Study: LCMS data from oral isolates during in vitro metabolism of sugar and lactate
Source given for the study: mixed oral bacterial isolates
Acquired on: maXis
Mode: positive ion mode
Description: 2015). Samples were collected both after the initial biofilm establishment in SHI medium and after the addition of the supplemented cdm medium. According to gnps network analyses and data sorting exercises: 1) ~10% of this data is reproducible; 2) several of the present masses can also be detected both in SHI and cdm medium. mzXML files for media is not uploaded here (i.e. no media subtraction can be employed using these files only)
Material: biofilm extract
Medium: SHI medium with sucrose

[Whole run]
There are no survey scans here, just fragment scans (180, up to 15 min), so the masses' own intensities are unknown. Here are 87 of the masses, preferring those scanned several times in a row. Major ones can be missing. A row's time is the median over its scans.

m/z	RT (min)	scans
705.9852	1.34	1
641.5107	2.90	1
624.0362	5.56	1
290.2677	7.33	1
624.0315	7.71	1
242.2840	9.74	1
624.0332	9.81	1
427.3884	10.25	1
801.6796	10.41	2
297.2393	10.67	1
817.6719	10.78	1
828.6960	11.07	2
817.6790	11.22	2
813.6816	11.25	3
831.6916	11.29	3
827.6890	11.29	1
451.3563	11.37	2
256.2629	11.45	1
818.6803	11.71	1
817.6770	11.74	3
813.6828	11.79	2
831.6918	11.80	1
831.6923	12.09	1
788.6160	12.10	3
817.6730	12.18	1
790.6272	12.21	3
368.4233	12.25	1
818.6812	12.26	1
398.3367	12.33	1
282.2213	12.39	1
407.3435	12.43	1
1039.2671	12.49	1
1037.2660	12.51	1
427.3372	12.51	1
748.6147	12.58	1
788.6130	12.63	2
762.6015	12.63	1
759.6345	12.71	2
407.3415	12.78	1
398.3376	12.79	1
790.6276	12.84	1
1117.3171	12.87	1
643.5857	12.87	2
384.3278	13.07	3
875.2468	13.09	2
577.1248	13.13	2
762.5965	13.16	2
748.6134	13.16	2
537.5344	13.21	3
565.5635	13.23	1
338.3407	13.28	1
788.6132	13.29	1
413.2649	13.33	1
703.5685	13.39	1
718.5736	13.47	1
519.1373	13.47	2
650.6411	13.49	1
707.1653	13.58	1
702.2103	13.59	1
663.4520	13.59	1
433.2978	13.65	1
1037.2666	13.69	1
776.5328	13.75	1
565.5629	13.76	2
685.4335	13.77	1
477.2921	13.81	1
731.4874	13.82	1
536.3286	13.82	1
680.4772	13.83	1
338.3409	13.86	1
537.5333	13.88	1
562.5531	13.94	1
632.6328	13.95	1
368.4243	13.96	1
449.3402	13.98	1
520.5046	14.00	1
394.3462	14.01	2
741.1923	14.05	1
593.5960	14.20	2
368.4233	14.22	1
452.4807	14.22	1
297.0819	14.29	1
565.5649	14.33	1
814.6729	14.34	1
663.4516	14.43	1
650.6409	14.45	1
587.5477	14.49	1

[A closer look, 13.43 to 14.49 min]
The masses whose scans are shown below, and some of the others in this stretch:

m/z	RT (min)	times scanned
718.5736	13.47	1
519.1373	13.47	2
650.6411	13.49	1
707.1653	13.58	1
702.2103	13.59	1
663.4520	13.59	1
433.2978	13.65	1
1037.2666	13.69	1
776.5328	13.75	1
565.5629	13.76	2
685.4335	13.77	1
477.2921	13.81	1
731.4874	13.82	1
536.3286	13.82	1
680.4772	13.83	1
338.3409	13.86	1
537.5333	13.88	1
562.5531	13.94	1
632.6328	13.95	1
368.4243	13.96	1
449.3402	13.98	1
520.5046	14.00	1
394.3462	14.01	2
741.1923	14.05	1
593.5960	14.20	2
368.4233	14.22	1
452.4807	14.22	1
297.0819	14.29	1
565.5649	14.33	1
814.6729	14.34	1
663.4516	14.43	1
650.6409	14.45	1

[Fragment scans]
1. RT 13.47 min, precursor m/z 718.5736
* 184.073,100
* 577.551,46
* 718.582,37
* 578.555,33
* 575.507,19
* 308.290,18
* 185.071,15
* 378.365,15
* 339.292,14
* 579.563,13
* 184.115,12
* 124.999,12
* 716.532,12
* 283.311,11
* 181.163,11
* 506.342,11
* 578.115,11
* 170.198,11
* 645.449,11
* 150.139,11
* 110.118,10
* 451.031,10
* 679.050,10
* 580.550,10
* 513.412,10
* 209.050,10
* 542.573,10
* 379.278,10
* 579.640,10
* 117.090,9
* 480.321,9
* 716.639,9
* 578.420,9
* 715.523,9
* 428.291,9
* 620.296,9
Best ion formula, uncertain: C40H81NO7P+. Confidence 0.57. Likely class: Glycerophospholipids.
Peak formulas, by exact mass: 117.090 = C6H13O2+; 124.999 = C2H6O4P+; 184.073 = C5H15NO4P+; 575.507 = C37H67O4+; 577.551 = C38H73O3+; 578.420 = C30H61NO7P+

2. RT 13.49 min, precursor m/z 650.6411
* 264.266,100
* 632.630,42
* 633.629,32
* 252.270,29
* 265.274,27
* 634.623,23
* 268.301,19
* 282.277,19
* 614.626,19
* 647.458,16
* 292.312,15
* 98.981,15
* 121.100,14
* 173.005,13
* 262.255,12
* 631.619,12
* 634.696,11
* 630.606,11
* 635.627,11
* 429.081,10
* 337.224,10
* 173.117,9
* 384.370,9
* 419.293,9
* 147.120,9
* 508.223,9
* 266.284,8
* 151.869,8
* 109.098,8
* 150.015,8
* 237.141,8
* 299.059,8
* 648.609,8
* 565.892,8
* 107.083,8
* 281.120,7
Ion C42H84NO3+, likely [M+H]+ of C42H83NO3; structure open. Confidence 0.74.
Peak formulas, by exact mass: 121.100 = C9H13+; 173.117 = C9H17O3+; 252.270 = C17H34N+; 262.255 = C18H32N+; 264.266 = C18H34N+; 266.284 = C18H36N+; 268.301 = C18H38N+; 282.277 = C18H36NO+; 614.626 = C42H80NO+ (loss of 2 H2O); 632.630 = C42H82NO2+ (loss of H2O)

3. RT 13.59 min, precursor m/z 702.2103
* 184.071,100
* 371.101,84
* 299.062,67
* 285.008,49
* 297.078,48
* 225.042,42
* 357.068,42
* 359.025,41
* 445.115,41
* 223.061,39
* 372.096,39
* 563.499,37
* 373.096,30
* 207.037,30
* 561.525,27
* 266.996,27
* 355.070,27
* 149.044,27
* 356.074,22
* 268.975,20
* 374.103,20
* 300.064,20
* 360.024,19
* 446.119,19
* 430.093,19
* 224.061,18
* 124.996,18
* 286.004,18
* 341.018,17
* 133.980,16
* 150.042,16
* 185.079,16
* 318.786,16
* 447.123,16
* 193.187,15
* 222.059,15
Likely siloxane background ion. A better scan would help confirm this. Confidence 0.92.

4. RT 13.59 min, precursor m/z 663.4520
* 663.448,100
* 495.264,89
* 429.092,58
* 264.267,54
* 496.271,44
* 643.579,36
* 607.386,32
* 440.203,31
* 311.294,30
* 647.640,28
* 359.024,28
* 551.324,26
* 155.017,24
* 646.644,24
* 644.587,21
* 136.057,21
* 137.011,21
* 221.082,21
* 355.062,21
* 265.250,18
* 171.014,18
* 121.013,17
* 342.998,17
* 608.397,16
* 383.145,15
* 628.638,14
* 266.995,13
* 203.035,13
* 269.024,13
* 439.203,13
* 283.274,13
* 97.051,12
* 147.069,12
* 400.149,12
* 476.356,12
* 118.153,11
Best ion formula, uncertain: C42H64O4P+. A better scan would help confirm this. Much of the strong signal is not assigned to this ion.

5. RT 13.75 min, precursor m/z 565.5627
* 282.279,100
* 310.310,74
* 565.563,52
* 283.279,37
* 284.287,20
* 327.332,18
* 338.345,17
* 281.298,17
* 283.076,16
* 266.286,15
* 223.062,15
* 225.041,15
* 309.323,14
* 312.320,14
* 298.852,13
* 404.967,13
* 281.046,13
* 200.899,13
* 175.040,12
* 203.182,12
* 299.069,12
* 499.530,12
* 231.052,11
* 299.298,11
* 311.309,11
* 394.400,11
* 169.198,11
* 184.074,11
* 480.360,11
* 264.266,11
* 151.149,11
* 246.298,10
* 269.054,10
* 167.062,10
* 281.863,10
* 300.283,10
By mass alone: 151.149 C11H19+. No formula scored well. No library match.

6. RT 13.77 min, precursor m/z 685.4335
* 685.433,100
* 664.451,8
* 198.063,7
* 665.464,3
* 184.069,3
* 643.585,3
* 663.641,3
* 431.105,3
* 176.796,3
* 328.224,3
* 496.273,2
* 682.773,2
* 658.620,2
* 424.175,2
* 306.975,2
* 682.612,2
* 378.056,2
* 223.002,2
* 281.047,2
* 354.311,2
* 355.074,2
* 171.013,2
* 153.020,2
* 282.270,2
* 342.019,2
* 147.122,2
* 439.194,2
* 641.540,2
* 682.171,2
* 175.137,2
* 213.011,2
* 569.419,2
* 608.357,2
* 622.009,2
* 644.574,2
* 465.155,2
Best ion formula, uncertain: C42H63NaO4P+. This ion alone may not settle the call.

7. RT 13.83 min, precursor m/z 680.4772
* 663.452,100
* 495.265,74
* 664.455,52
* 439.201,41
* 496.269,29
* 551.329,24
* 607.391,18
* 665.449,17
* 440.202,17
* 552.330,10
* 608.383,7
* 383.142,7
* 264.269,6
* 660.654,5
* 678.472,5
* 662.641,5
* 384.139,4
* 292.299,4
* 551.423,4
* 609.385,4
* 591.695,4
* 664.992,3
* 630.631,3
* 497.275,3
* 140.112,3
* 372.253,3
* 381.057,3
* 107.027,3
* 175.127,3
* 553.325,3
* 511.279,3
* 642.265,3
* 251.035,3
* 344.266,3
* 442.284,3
Ion formula C42H67NO4P+; adduct and structure open. Confidence 0.94. Likely class: Organic phosphoric acids and derivatives.
Peak formulas, by exact mass: 264.269 = C18H34N+; 292.299 = C20H38N+; 383.142 = C22H24O4P+; 384.139 = C21H23NO4P+; 439.201 = C26H32O4P+; 495.265 = C30H40O4P+; 551.329 = C34H48O4P+; 607.391 = C38H56O4P+ (loss of C4H11N); 608.383 = C37H55NO4P+ (loss of C5H12); 663.452 = C42H64O4P+ (loss of NH3); 664.455 = C41H63NO4P+ (loss of CH4)

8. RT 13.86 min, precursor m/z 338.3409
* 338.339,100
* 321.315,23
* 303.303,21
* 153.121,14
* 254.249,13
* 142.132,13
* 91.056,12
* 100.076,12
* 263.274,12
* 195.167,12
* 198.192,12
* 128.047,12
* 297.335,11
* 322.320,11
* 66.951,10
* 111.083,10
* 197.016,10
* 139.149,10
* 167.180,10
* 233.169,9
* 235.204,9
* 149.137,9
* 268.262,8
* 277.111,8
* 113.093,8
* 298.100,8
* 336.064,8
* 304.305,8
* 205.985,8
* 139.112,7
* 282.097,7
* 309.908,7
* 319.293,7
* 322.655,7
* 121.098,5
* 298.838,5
Losses from the precursor: NH3 to 321.315, H2O + NH3 to 303.303. By mass alone: 167.180 C12H23+, 139.149 C10H19+. No formula scored well. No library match.

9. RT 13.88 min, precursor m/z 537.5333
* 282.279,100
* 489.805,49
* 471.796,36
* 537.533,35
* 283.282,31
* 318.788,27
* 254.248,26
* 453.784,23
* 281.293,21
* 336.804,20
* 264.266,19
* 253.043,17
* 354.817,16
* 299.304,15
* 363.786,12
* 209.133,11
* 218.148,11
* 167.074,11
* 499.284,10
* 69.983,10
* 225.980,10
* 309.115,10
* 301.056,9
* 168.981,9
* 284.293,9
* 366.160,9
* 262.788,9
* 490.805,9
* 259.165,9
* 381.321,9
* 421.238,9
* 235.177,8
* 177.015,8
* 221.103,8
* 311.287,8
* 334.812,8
Best ion formula, uncertain: C34H69N2O2+. A better scan would help confirm this. Much of the strong signal is not assigned to this ion.

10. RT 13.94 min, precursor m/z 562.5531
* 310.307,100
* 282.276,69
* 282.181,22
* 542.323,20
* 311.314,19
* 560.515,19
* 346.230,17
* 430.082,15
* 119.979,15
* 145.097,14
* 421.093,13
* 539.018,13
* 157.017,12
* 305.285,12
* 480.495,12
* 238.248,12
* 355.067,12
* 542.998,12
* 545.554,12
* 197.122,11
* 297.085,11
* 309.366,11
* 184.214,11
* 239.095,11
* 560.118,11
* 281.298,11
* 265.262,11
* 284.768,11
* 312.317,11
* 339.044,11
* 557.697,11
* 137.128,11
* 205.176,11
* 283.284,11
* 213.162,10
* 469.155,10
Candidate ion formulas, none certain: C37H72NO2+, score 0.13. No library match.

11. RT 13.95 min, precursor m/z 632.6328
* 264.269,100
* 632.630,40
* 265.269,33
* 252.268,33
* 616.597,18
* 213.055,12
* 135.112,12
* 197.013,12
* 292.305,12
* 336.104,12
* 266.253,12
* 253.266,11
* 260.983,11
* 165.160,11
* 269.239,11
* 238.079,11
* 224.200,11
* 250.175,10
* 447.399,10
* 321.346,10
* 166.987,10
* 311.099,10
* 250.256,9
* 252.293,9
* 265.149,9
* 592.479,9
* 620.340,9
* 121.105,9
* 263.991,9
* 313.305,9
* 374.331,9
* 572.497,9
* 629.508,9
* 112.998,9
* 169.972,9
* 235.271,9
Cer 18:1;O2/24:0, C42H83NO3, [M+H-H2O]+; ceramide by its class-specific fragments.
Peak formulas, by exact mass: 224.200 = C14H26NO+; 252.268 = C17H34N+; 264.269 = C18H34N+; 616.597 = C41H78NO2+ (loss of CH4); 632.630 = C42H82NO2+ precursor

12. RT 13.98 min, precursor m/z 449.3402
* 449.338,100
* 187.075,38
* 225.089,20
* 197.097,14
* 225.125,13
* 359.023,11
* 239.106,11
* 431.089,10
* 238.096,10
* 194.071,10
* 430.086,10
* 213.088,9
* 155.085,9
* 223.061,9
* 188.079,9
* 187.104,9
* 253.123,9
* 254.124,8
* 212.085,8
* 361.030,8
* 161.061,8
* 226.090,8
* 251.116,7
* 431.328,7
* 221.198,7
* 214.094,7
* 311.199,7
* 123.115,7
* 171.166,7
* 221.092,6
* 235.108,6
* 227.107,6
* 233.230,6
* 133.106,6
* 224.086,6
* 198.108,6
Losses from the precursor: H2O to 431.328. No formula scored well. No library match.

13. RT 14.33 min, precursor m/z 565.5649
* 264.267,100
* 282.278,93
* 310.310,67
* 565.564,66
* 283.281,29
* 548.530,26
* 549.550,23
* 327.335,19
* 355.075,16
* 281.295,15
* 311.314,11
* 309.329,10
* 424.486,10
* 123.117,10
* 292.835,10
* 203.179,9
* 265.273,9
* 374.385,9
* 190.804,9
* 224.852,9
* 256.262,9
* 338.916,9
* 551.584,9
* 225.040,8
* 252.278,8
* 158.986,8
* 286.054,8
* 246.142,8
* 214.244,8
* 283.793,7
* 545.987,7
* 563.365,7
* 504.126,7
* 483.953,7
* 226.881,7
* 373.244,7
Tentatively N-[2-(hexadecanoylamino)ethyl]octadecanamide, CCCCCCCCCCCCCCCCCC(=O)NCCNC(=O)CCCCCCCCCCCCCCC or a related isomer (C36H72N2O2, [M+H]+). A better scan would help confirm this. Confidence 0.64.
Peak formulas, by exact mass: 123.117 = C9H15+; 203.179 = C15H23+; 256.262 = C16H34NO+; 264.267 = C18H34N+; 281.295 = C18H37N2+; 282.278 = C18H36NO+; 309.329 = C20H41N2+; 310.310 = C20H40NO+; 327.335 = C20H43N2O+; 424.486 = C29H62N+; 565.564 = C36H73N2O2+ precursor

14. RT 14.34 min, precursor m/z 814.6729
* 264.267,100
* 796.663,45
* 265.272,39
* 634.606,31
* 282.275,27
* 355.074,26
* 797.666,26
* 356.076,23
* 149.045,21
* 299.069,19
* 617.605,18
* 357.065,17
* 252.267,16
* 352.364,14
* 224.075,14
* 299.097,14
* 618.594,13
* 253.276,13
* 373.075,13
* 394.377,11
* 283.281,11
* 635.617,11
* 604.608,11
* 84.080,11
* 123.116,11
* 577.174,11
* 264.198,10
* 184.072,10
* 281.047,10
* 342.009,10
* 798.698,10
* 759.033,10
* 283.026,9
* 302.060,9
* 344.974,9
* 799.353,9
A weak lead: HexCer 41:1;O3, C47H91NO9, [M+H]+. Confidence 0.57.
Peak formulas, by exact mass: 84.080 = C5H10N+; 123.116 = C9H15+; 149.045 = C5H9O5+; 224.075 = C7H14NO7+; 252.267 = C17H34N+; 264.198 = C16H26NO2+; 264.267 = C18H34N+; 604.608 = C40H78NO2+; 617.605 = C45H77+; 618.594 = C44H76N+; 634.606 = C41H80NO3+; 796.663 = C47H90NO8+ (loss of H2O)

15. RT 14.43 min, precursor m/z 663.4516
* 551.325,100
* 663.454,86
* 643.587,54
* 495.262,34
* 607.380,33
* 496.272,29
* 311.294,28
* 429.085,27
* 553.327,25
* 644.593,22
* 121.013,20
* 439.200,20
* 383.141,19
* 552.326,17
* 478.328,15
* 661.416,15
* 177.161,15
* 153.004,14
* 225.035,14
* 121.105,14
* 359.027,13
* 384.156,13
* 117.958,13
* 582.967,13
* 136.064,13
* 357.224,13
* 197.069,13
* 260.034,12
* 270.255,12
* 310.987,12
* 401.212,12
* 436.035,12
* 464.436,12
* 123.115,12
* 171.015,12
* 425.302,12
Best ion formula, uncertain: C42H64O4P+. A better scan would help confirm this.

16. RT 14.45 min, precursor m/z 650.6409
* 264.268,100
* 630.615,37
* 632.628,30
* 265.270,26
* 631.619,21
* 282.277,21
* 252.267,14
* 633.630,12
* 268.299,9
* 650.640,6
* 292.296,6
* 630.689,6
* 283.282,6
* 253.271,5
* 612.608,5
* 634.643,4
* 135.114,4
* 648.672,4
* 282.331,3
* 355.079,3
Probably Cer 42:1;O2, C42H83NO3, as [M+H]+. Confidence 0.74.
Peak formulas, by exact mass: 252.267 = C17H34N+; 264.268 = C18H34N+; 268.299 = C18H38N+; 282.277 = C18H36NO+; 632.628 = C42H82NO2+ (loss of H2O); 650.640 = C42H84NO3+ precursor

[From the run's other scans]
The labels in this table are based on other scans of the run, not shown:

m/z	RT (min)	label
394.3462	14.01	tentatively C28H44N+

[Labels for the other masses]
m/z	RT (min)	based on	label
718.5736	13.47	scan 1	tentatively C40H81NO7P+
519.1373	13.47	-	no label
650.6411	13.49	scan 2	probably C42H83NO3 [M+H]+
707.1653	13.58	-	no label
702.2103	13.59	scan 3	probably a siloxane background ion
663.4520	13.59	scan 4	tentatively C42H64O4P+ (the spectrum may be mixed)
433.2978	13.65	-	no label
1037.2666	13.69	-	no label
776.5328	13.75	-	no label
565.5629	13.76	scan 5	no label
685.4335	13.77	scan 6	tentatively C42H63NaO4P+
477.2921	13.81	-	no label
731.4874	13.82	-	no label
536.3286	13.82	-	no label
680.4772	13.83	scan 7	C42H67NO4P+
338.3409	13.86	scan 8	no label
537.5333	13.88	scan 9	tentatively C34H69N2O2+ (the spectrum may be mixed)
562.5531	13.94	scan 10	no label
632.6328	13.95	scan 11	Cer 18:1;O2/24:0, C42H83NO3 [M+H-H2O]+
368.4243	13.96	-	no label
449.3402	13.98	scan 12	no label
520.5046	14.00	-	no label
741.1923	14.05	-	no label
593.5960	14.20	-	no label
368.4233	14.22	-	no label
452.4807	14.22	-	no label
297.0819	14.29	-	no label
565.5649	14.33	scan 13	tentatively N-[2-(hexadecanoylamino)ethyl]octadecanamide or an isomer, C36H72N2O2 [M+H]+, usually a lab contaminant
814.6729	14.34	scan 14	tentatively HexCer 41:1;O3, C47H91NO9 [M+H]+
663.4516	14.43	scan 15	tentatively C42H64O4P+
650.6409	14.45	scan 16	likely Cer 42:1;O2, C42H83NO3 [M+H]+